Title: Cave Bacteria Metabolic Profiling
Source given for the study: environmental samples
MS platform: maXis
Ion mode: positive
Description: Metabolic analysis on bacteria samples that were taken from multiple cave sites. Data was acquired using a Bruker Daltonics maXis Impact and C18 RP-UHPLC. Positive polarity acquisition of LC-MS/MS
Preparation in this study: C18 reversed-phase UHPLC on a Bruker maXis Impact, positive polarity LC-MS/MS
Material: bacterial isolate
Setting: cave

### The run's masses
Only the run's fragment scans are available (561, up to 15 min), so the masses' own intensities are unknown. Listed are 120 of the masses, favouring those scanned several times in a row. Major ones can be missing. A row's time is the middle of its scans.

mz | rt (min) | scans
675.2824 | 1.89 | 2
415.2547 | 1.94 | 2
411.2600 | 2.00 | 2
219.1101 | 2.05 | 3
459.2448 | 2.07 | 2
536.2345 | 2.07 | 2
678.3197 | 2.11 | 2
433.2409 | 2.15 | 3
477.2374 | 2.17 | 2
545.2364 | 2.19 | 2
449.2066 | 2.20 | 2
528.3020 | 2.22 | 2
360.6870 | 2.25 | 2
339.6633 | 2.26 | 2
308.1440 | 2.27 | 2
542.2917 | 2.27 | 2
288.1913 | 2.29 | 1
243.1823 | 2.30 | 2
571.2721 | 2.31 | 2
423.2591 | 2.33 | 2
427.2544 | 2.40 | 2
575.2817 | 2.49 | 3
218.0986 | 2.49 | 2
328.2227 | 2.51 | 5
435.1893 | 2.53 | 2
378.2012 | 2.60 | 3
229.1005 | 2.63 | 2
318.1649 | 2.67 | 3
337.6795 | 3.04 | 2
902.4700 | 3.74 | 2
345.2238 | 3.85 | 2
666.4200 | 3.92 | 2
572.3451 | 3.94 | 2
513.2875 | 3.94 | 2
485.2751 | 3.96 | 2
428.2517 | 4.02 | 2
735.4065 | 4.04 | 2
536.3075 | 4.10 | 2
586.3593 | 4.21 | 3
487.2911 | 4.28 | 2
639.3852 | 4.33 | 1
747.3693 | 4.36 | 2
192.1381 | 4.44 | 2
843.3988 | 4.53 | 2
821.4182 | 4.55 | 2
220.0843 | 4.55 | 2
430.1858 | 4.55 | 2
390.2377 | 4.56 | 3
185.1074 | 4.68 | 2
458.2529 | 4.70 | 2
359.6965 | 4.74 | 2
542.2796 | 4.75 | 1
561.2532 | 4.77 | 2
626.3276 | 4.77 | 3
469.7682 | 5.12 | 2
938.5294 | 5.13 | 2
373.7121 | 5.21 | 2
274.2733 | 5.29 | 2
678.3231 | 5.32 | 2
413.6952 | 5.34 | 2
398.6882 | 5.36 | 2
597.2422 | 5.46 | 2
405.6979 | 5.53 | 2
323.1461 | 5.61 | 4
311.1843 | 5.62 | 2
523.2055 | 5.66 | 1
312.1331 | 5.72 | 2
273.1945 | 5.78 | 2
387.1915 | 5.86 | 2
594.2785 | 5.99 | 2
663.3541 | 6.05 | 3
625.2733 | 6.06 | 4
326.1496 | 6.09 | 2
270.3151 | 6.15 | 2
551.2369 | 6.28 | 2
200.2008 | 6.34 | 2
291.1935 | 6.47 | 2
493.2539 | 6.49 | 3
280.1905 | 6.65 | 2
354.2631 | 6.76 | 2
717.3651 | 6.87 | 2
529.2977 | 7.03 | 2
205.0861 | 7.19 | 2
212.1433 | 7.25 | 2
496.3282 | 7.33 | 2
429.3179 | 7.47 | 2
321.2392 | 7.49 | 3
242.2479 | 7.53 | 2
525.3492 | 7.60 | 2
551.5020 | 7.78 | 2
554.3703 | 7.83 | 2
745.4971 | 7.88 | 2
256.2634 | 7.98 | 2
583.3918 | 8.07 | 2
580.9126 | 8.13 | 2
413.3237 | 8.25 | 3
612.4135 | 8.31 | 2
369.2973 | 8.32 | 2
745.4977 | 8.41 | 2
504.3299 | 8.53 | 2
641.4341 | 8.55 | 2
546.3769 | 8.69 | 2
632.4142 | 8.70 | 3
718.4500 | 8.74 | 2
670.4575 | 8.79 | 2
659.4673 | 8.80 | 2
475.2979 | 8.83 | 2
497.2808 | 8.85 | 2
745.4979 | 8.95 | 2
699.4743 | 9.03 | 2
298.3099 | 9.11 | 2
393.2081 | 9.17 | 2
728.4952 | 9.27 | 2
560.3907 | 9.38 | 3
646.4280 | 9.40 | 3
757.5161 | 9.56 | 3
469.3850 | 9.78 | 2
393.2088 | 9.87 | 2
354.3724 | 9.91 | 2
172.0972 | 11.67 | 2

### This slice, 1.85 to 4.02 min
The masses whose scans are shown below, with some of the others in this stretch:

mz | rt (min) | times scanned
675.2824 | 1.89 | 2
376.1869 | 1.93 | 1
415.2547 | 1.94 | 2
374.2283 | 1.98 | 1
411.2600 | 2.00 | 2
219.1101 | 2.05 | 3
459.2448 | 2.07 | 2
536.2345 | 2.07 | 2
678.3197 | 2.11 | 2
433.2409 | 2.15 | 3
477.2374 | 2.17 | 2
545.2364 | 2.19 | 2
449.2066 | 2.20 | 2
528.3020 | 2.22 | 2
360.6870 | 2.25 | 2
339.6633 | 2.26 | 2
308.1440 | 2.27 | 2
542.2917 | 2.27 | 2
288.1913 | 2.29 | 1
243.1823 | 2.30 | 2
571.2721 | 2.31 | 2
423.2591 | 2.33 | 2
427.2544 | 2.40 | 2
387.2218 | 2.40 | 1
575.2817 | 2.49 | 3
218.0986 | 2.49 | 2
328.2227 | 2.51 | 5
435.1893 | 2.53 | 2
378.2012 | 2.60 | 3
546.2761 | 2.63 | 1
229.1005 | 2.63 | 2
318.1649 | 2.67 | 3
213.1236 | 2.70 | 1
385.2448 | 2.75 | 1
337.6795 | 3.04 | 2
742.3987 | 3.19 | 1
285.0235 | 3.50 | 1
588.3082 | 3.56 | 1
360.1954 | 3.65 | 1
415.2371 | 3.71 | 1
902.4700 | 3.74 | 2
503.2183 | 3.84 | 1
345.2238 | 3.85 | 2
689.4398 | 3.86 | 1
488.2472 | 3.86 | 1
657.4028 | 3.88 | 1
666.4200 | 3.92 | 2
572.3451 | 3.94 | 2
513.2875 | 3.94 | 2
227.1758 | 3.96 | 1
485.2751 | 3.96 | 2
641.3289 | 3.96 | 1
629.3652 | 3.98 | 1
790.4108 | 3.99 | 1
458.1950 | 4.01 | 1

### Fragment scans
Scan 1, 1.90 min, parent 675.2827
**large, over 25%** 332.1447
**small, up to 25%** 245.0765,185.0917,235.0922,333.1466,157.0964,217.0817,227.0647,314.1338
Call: Composition C27H43N6O14+; not identified further.
Fragment ions: m/z 157.0964 C7H13N2O2+; m/z 185.0917 C8H13N2O3+

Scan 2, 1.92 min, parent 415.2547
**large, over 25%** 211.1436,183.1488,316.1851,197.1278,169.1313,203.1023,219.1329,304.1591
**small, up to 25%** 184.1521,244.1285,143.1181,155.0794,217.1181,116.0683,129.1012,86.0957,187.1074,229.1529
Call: Ion C19H35N4O6+, likely [M+H]+ of C19H34N4O6; structure open.
Fragment ions: m/z 86.0957 C5H12N+; m/z 129.1012 C6H13N2O+; m/z 143.1181 C7H15N2O+; m/z 183.1488 C10H19N2O+; m/z 187.1074 C8H15N2O3+; m/z 197.1278 C10H17N2O2+; m/z 203.1023 C8H15N2O4+; m/z 211.1436 C11H19N2O2+; m/z 217.1181 C9H17N2O4+; m/z 219.1329 C9H19N2O4+; m/z 229.1529 C11H21N2O3+; m/z 244.1285 C10H18N3O4+; m/z 316.1851 C14H26N3O5+
Structure candidates for C19H34N4O6 [M+H]+, most likely first: CC(C)CC(NC(=O)C1CCCN1C(=O)C(N)C(C)C)C(=O)NC(CO)C(=O)O (in silico), p=0.07; CCC(C)C(NC(=O)C1CCCN1C(=O)C(N)C(C)C)C(=O)NC(CO)C(=O)O (in silico), p=0.05; other, p=0.88

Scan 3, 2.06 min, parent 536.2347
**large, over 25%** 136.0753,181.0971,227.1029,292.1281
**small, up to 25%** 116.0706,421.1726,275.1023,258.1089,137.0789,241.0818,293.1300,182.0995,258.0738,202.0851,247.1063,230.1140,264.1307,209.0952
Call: Ion C24H34N5O9+, likely [M+H]+ of C24H33N5O9; structure open.
Fragment ions: m/z 116.0706 C5H10NO2+; m/z 136.0753 C8H10NO+; m/z 181.0971 C9H13N2O2+; m/z 209.0952 C15H13O+; m/z 227.1029 C10H15N2O4+; m/z 230.1140 C9H16N3O4+; m/z 241.0818 C10H13N2O5+; m/z 258.1089 C10H16N3O5+; m/z 264.1307 C8H18N5O5+; m/z 275.1023 C14H15N2O4+; m/z 421.1726 C19H25N4O7+
Structure candidates for C24H33N5O9 [M+H]+, most likely first: NC(=O)CCC(NC(=O)C(N)Cc1ccc(O)cc1)C(=O)NC(CCC(=O)O)C(=O)N1CCCC1C(=O)O (in silico), p=0.23; other, p=0.77

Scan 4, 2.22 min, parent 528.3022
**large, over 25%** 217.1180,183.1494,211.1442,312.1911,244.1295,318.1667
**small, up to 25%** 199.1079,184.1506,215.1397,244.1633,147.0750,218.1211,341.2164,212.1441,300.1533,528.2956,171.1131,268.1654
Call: Ion C24H42N5O8+, likely [M+H]+ of C24H41N5O8; structure open.
Fragment ions: m/z 171.1131 C8H15N2O2+; m/z 183.1494 C10H19N2O+; m/z 199.1079 C9H15N2O3+; m/z 211.1442 C11H19N2O2+; m/z 212.1441 C15H18N+; m/z 215.1397 C10H19N2O3+; m/z 217.1180 C9H17N2O4+; m/z 244.1295 C10H18N3O4+; m/z 244.1633 C11H22N3O3+; m/z 268.1654 C13H22N3O3+
Structure candidates for C24H41N5O8 [M+H]+, most likely first: CC(C)CC(NC(=O)C1CCCN1)C(=O)NC(C(=O)N1CCCC1C(=O)NC(C(=O)O)C(C)O)C(C)O (in silico), p=0.13; CCC(C)C(NC(=O)C1CCCN1)C(=O)NC(C(=O)N1CCCC1C(=O)NC(C(=O)O)C(C)O)C(C)O (in silico), p=0.05; other, p=0.82

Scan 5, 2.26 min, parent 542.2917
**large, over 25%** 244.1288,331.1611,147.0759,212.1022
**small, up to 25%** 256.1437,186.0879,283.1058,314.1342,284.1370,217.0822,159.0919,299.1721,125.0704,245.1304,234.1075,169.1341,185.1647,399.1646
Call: Ion C23H40N7O8+, likely [M+H]+ of C23H39N7O8; structure open. Class: Polypeptides.
Fragment ions: m/z 125.0704 C6H9N2O+; m/z 147.0759 C5H11N2O3+; m/z 159.0919 C10H11N2+; m/z 169.1341 C9H17N2O+; m/z 185.1647 C10H21N2O+; m/z 186.0879 C7H12N3O3+; m/z 212.1022 C9H14N3O3+; m/z 256.1437 C15H18N3O+

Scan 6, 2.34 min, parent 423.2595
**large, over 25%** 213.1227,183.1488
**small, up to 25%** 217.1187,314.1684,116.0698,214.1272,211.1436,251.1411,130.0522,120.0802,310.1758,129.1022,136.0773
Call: Best ion formula, uncertain: C21H35N4O5+.
Fragment ions: m/z 116.0698 C5H10NO2+; m/z 120.0802 C8H10N+; m/z 129.1022 C6H13N2O+; m/z 136.0773 C8H10NO+; m/z 183.1488 C10H19N2O+; m/z 211.1436 C11H19N2O2+; m/z 213.1227 C10H17N2O3+; m/z 217.1187 C9H17N2O4+; m/z 310.1758 C15H24N3O4+; m/z 314.1684 C14H24N3O5+

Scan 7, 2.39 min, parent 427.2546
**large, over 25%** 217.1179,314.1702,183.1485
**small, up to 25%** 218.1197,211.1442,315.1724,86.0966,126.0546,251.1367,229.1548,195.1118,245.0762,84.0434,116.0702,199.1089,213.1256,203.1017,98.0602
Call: Ion C20H35N4O6+, likely [M+H]+ of C20H34N4O6; structure open. Class: Polypeptides.
Fragment ions: m/z 84.0434 C4H6NO+; m/z 86.0966 C5H12N+; m/z 98.0602 C5H8NO+; m/z 116.0702 C5H10NO2+; m/z 126.0546 C6H8NO2+; m/z 183.1485 C10H19N2O+; m/z 195.1118 C10H15N2O2+; m/z 199.1089 C9H15N2O3+; m/z 203.1017 C8H15N2O4+; m/z 211.1442 C11H19N2O2+; m/z 217.1179 C9H17N2O4+; m/z 229.1548 C11H21N2O3+; m/z 245.0762 C9H13N2O6+; m/z 314.1702 C14H24N3O5+
Structure candidates for C20H34N4O6 [M+H]+, most likely first: CCC(C)C(N)C(=O)N1CCCC1C(=O)N1CCCC1C(=O)NC(C(=O)O)C(C)O (in silico), p=0.08; CC(C)CC(N)C(=O)N1CCCC1C(=O)N1CCCC1C(=O)NC(C(=O)O)C(C)O (in silico), p=0.05; other, p=0.87

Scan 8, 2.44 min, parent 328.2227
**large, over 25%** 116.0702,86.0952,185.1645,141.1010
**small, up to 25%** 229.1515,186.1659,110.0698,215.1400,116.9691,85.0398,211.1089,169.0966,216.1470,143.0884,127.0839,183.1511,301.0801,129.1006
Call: Composition C16H30N3O4+; not identified further.
Fragment ions: m/z 85.0398 C3H5N2O+; m/z 86.0952 C5H12N+; m/z 110.0698 C5H8N3+; m/z 116.0702 C5H10NO2+; m/z 129.1006 C6H13N2O+; m/z 141.1010 C7H13N2O+; m/z 169.0966 C8H13N2O2+; m/z 183.1511 C10H19N2O+; m/z 185.1645 C10H21N2O+; m/z 211.1089 C10H15N2O3+; m/z 215.1400 C10H19N2O3+
Structure candidates for C16H29N3O4 [M+H]+, most likely first: Ile-Val-Pro, CCC(C)C(N)C(=O)NC(C(=O)N1CCCC1C(=O)O)C(C)C, p=0.18; Leu-Val-Pro, CC(C)CC(N)C(=O)NC(C(=O)N1CCCC1C(=O)O)C(C)C, p=0.16; Val-Ile-Pro, CCC(C)C(NC(=O)C(N)C(C)C)C(=O)N1CCCC1C(=O)O, p=0.10; Val-Leu-Pro, CC(C)CC(NC(=O)C(N)C(C)C)C(=O)N1CCCC1C(=O)O, p=0.10; other, p=0.46

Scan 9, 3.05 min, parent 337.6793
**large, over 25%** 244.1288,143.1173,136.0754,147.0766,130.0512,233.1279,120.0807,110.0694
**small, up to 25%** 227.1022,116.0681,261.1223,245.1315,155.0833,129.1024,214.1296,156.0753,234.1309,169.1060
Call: No annotation.

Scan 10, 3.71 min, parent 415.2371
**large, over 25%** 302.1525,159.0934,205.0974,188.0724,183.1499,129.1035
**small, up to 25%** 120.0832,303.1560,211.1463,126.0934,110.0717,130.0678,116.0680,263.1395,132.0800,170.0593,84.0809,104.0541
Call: Ion C22H31N4O4+, likely [M+H]+ of C22H30N4O4; structure open. This scan alone may not settle the call.
Fragment ions: m/z 84.0809 C5H10N+; m/z 110.0717 C5H8N3+; m/z 129.1035 C6H13N2O+; m/z 132.0800 C9H10N+; m/z 159.0934 C10H11N2+; m/z 170.0593 C11H8NO+; m/z 183.1499 C10H19N2O+; m/z 188.0724 C11H10NO2+; m/z 205.0974 C11H13N2O2+; m/z 263.1395 C14H19N2O3+
Structure candidates for C22H30N4O4 [M+H]+, most likely first: CC(C)CC(N)C(=O)N1CCCC1C(=O)NC(Cc1c[nH]c2ccccc12)C(=O)O, p=0.12; other, p=0.88

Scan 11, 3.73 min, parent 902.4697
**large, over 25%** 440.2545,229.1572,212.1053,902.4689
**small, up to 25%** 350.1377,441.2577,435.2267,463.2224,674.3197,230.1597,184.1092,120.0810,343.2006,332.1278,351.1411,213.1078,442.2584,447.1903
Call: [M+H]+ of C42H63N9O13; a weak lead is CCC(C)C(NC(=O)C1CCCN1C(=O)C(CC(N)=O)NC(=O)C1CCCN1C(=O)C(NC(=O)C(CC(=O)O)NC(=O)C(CO)NC(=O)C(N)Cc1ccccc1)C(C)CC)C(=O)O or something close to it.
Fragment ions: m/z 120.0810 C8H10N+; m/z 184.1092 C8H14N3O2+; m/z 902.4689 precursor
Structure candidates for C42H63N9O13 [M+H]+, most likely first: CCC(C)C(NC(=O)C1CCCN1C(=O)C(CC(N)=O)NC(=O)C1CCCN1C(=O)C(NC(=O)C(CC(=O)O)NC(=O)C(CO)NC(=O)C(N)Cc1ccccc1)C(C)CC)C(=O)O, p=0.28; other, p=0.72

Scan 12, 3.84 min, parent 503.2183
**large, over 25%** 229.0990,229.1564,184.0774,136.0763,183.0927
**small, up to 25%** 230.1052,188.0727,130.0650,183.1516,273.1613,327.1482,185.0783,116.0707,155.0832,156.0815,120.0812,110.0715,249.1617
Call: Best ion formula, uncertain: C24H31N4O8+. This scan alone may not settle the call.
Fragment ions: m/z 110.0715 C5H8N3+; m/z 116.0707 C5H10NO2+; m/z 120.0812 C8H10N+; m/z 130.0650 C9H8N+; m/z 136.0763 C8H10NO+; m/z 155.0832 C7H11N2O2+; m/z 156.0815 C11H10N+; m/z 183.0927 C12H11N2+; m/z 184.0774 C12H10NO+; m/z 188.0727 C11H10NO2+

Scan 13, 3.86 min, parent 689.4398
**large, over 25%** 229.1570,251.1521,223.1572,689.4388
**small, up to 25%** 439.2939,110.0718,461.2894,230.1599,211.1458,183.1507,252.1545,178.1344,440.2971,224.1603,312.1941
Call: [M+H]+ of C34H56N8O7; a weak lead is CC(C)CC(NC(=O)C1CCCN1C(=O)C(CC(C)C)NC(=O)C1CCCN1C(=O)C(CC(C)C)NC(=O)C(N)Cc1cnc[nH]1)C(=O)O or something close to it.
Fragment ions: m/z 110.0718 C5H8N3+; m/z 178.1344 C10H16N3+; m/z 183.1507 C10H19N2O+; m/z 689.4388 precursor
Structure candidates for C34H56N8O7 [M+H]+, most likely first: CC(C)CC(NC(=O)C1CCCN1C(=O)C(CC(C)C)NC(=O)C1CCCN1C(=O)C(CC(C)C)NC(=O)C(N)Cc1cnc[nH]1)C(=O)O, p=0.31; CC(C)CC(N)C(=O)NC(Cc1cnc[nH]1)C(=O)NC(CC(C)C)C(=O)N1CCCC1C(=O)NC(CC(C)C)C(=O)N1CCCC1C(=O)O, p=0.04; other, p=0.65

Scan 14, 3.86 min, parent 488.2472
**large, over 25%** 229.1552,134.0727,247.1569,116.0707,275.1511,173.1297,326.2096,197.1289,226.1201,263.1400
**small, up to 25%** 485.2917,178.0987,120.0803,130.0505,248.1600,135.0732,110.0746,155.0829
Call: Low-mass fragments fit 116.0707 C5H10NO2+.

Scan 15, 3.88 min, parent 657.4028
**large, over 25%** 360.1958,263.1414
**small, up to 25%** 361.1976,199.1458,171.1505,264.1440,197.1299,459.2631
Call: [M+H]+ of C34H52N6O7; probably CC(C)C(N)C(=O)NC(C(=O)NC(C(=O)N1CCCC1C(=O)N1CCCC1C(=O)NC(Cc1ccccc1)C(=O)O)C(C)C)C(C)C or a near isomer.
Fragment ions: m/z 171.1505 C9H19N2O+; m/z 197.1299 C10H17N2O2+; m/z 199.1458 C10H19N2O2+; m/z 459.2631 C24H35N4O5+

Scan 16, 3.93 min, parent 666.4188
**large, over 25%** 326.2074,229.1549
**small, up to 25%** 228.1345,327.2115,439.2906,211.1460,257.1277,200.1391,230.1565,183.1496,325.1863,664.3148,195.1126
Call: Ion C32H56N7O8+, likely [M+H]+ of C32H55N7O8; structure open. Class: Polypeptides.
Fragment ions: m/z 183.1496 C10H19N2O+; m/z 195.1126 C10H15N2O2+; m/z 200.1391 C9H18N3O2+; m/z 228.1345 C10H18N3O3+; m/z 229.1549 C11H21N2O3+; m/z 257.1277 C15H17N2O2+

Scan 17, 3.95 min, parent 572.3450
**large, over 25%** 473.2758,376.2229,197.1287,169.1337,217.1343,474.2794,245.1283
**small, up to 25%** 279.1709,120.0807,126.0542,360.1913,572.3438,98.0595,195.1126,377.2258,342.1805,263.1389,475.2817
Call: [M+H]+ of C30H45N5O6; a weak lead is CC(C)CC(NC(=O)C(Cc1ccccc1)NC(=O)C1CCCN1C(=O)C1CCCN1C(=O)C(N)C(C)C)C(=O)O or something close to it. Class: Polypeptides.
Fragment ions: m/z 98.0595 C5H8NO+; m/z 120.0807 C8H10N+; m/z 126.0542 C6H8NO2+; m/z 169.1337 C9H17N2O+; m/z 195.1126 C10H15N2O2+; m/z 197.1287 C10H17N2O2+; m/z 217.1343 C13H17N2O+; m/z 245.1283 C14H17N2O2+; m/z 263.1389 C14H19N2O3+; m/z 279.1709 C15H23N2O3+; m/z 473.2758 C25H37N4O5+; m/z 572.3438 precursor

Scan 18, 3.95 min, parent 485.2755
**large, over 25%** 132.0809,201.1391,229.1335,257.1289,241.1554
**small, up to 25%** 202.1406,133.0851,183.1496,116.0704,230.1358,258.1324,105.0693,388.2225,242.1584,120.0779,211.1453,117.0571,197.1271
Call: Ion C26H37N4O5+, likely [M+H]+ of C26H36N4O5; structure open. Class: Carboxylic acids and derivatives.
Fragment ions: m/z 105.0693 C8H9+; m/z 116.0704 C5H10NO2+; m/z 120.0779 C3H10N3O2+; m/z 132.0809 C9H10N+; m/z 183.1496 C10H19N2O+; m/z 197.1271 C10H17N2O2+; m/z 201.1391 C13H17N2+; m/z 211.1453 C11H19N2O2+; m/z 229.1335 C14H17N2O+; m/z 241.1554 C12H21N2O3+; m/z 257.1289 C15H17N2O2+; m/z 388.2225 C21H30N3O4+

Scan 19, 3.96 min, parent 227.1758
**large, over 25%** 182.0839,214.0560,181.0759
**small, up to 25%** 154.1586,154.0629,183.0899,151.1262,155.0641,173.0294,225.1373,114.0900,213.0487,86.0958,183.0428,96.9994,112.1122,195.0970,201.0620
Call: Best ion formula, uncertain: C12H23N2O2+. Some main peaks are unassigned, so the spectrum may be mixed.

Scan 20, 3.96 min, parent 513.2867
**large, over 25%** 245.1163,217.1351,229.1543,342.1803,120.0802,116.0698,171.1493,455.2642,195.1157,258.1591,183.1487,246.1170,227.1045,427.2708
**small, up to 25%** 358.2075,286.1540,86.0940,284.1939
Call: Low-mass fragments fit 116.0698 C5H10NO2+.

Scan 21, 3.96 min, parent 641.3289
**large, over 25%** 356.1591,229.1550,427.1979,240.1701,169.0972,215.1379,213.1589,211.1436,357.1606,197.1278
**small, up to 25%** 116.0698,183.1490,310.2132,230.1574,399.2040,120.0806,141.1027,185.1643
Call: Ion C32H45N6O8+, likely [M+H]+ of C32H44N6O8; structure open.
Fragment ions: m/z 116.0698 C5H10NO2+; m/z 120.0806 C8H10N+; m/z 141.1027 C7H13N2O+; m/z 169.0972 C8H13N2O2+; m/z 183.1490 C10H19N2O+; m/z 185.1643 C10H21N2O+; m/z 197.1278 C10H17N2O2+; m/z 211.1436 C11H19N2O2+; m/z 213.1589 C11H21N2O2+; m/z 229.1550 C11H21N2O3+; m/z 240.1701 C12H22N3O2+
Structure candidates for C32H44N6O8 [M+H]+, most likely first: CC(NC(=O)C1CCCN1C(=O)C(Cc1ccccc1)NC(=O)C1CCC(=O)N1)C(=O)NC(C(=O)N1CCCC1C(=O)O)C(C)C (in silico), p=0.10; other, p=0.90

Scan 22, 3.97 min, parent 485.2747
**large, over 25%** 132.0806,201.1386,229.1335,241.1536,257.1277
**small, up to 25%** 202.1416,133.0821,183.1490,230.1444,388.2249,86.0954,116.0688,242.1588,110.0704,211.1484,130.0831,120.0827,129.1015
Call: Ion C26H37N4O5+, likely [M+H]+ of C26H36N4O5; structure open. Class: Carboxylic acids and derivatives.
Fragment ions: m/z 86.0954 C5H12N+; m/z 110.0704 C5H8N3+; m/z 120.0827 C8H10N+; m/z 129.1015 C6H13N2O+; m/z 132.0806 C9H10N+; m/z 183.1490 C10H19N2O+; m/z 201.1386 C13H17N2+; m/z 211.1484 C16H19+; m/z 229.1335 C14H17N2O+; m/z 257.1277 C15H17N2O2+; m/z 388.2249 C21H30N3O4+

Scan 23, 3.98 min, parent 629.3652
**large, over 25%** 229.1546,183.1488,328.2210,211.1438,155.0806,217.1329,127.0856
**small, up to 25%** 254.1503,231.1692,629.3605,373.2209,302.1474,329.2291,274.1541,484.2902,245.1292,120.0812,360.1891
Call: [M+H]+ of C32H48N6O7; a weak lead is CCC(C)C(NC(=O)C1CCCN1C(=O)C(Cc1ccccc1)NC(=O)C1CCCN1C(=O)CN)C(=O)NC(C(=O)O)C(C)C or something close to it.
Fragment ions: m/z 120.0812 C8H10N+; m/z 127.0856 C6H11N2O+; m/z 155.0806 C7H11N2O2+; m/z 183.1488 C10H19N2O+; m/z 211.1438 C11H19N2O2+; m/z 217.1329 C13H17N2O+; m/z 229.1546 C11H21N2O3+; m/z 231.1692 C11H23N2O3+; m/z 245.1292 C14H17N2O2+; m/z 254.1503 C12H20N3O3+; m/z 484.2902 C26H38N5O4+; m/z 629.3605 precursor
Structure candidates for C32H48N6O7 [M+H]+, most likely first: CCC(C)C(NC(=O)C1CCCN1C(=O)C(Cc1ccccc1)NC(=O)C1CCCN1C(=O)CN)C(=O)NC(C(=O)O)C(C)C, p=0.33; CC(C)CC(NC(=O)C1CCCN1C(=O)C(Cc1ccccc1)NC(=O)C1CCCN1C(=O)CN)C(=O)NC(C(=O)O)C(C)C (in silico), p=0.04; other, p=0.63

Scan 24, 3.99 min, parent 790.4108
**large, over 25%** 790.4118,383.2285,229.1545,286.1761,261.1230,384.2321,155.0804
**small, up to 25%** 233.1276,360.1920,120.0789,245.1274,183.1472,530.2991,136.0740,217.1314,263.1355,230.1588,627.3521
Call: [M+H]+ of C41H55N7O9; probably CCC(C)C(NC(=O)C1CCCN1C(=O)CNC(=O)C1CCCN1C(=O)C(Cc1ccccc1)NC(=O)C1CCCN1C(=O)C(N)Cc1ccc(O)cc1)C(=O)O or a near isomer.
Fragment ions: m/z 229.1545 C11H21N2O3+; m/z 233.1276 C13H17N2O2+; m/z 261.1230 C14H17N2O3+; m/z 263.1355 C9H19N4O5+; m/z 790.4118 precursor

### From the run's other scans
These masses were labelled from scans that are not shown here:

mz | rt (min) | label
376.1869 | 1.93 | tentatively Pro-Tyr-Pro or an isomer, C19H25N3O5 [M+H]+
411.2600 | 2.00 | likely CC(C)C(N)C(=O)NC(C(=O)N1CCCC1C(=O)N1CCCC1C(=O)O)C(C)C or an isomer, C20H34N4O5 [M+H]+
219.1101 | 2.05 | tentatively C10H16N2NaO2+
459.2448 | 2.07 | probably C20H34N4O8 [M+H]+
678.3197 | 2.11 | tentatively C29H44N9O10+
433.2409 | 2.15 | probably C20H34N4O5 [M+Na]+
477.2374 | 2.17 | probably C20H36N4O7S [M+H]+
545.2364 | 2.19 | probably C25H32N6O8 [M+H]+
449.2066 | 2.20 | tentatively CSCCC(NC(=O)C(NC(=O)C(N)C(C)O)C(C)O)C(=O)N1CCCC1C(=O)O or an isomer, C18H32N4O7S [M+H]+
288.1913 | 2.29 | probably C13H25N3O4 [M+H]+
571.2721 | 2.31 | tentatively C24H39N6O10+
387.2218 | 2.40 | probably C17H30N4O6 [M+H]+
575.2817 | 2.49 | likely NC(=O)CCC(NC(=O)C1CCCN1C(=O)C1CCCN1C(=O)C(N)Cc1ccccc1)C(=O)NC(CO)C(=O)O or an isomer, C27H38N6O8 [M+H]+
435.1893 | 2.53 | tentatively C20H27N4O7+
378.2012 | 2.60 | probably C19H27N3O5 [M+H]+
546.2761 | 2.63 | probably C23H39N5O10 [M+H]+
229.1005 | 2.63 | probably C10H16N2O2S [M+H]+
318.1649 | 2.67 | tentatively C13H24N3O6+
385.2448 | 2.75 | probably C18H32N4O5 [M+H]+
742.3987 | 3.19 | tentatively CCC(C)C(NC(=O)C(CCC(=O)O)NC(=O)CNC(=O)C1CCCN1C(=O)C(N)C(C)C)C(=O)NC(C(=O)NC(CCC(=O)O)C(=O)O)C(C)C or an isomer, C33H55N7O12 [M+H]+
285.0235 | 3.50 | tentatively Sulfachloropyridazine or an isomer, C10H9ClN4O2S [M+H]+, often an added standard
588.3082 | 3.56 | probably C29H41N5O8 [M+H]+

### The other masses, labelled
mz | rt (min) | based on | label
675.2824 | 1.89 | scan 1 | C27H43N6O14+
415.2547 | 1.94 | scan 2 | probably C19H34N4O6 [M+H]+
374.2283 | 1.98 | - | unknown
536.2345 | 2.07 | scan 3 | probably C24H33N5O9 [M+H]+
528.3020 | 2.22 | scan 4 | probably C24H41N5O8 [M+H]+
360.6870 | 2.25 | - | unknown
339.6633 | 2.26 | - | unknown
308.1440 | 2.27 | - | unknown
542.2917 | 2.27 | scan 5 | probably C23H39N7O8 [M+H]+
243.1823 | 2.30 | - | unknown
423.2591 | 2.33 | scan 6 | tentatively C21H35N4O5+
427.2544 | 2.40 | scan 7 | probably C20H34N4O6 [M+H]+
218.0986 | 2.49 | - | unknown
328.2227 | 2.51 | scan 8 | C16H30N3O4+
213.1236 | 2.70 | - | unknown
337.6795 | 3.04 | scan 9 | unknown
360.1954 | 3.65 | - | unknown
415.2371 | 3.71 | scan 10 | probably C22H30N4O4 [M+H]+
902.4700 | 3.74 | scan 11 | tentatively CCC(C)C(NC(=O)C1CCCN1C(=O)C(CC(N)=O)NC(=O)C1CCCN1C(=O)C(NC(=O)C(CC(=O)O)NC(=O)C(CO)NC(=O)C(N)Cc1ccccc1)C(C)CC)C(=O)O or an isomer, C42H63N9O13 [M+H]+
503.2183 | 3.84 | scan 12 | tentatively C24H31N4O8+
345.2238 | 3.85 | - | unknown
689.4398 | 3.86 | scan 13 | tentatively CC(C)CC(NC(=O)C1CCCN1C(=O)C(CC(C)C)NC(=O)C1CCCN1C(=O)C(CC(C)C)NC(=O)C(N)Cc1cnc[nH]1)C(=O)O or an isomer, C34H56N8O7 [M+H]+
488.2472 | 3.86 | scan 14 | unknown
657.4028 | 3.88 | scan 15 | likely CC(C)C(N)C(=O)NC(C(=O)NC(C(=O)N1CCCC1C(=O)N1CCCC1C(=O)NC(Cc1ccccc1)C(=O)O)C(C)C)C(C)C or an isomer, C34H52N6O7 [M+H]+
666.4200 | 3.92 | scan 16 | probably C32H55N7O8 [M+H]+
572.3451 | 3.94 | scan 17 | tentatively CC(C)CC(NC(=O)C(Cc1ccccc1)NC(=O)C1CCCN1C(=O)C1CCCN1C(=O)C(N)C(C)C)C(=O)O or an isomer, C30H45N5O6 [M+H]+
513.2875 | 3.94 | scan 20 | unknown
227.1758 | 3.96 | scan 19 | tentatively C12H23N2O2+ (the spectrum may be mixed)
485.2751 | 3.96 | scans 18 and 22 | probably C26H36N4O5 [M+H]+
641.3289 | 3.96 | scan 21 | probably C32H44N6O8 [M+H]+
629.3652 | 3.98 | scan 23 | tentatively CCC(C)C(NC(=O)C1CCCN1C(=O)C(Cc1ccccc1)NC(=O)C1CCCN1C(=O)CN)C(=O)NC(C(=O)O)C(C)C or an isomer, C32H48N6O7 [M+H]+
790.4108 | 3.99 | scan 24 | likely CCC(C)C(NC(=O)C1CCCN1C(=O)CNC(=O)C1CCCN1C(=O)C(Cc1ccccc1)NC(=O)C1CCCN1C(=O)C(N)Cc1ccc(O)cc1)C(=O)O or an isomer, C41H55N7O9 [M+H]+
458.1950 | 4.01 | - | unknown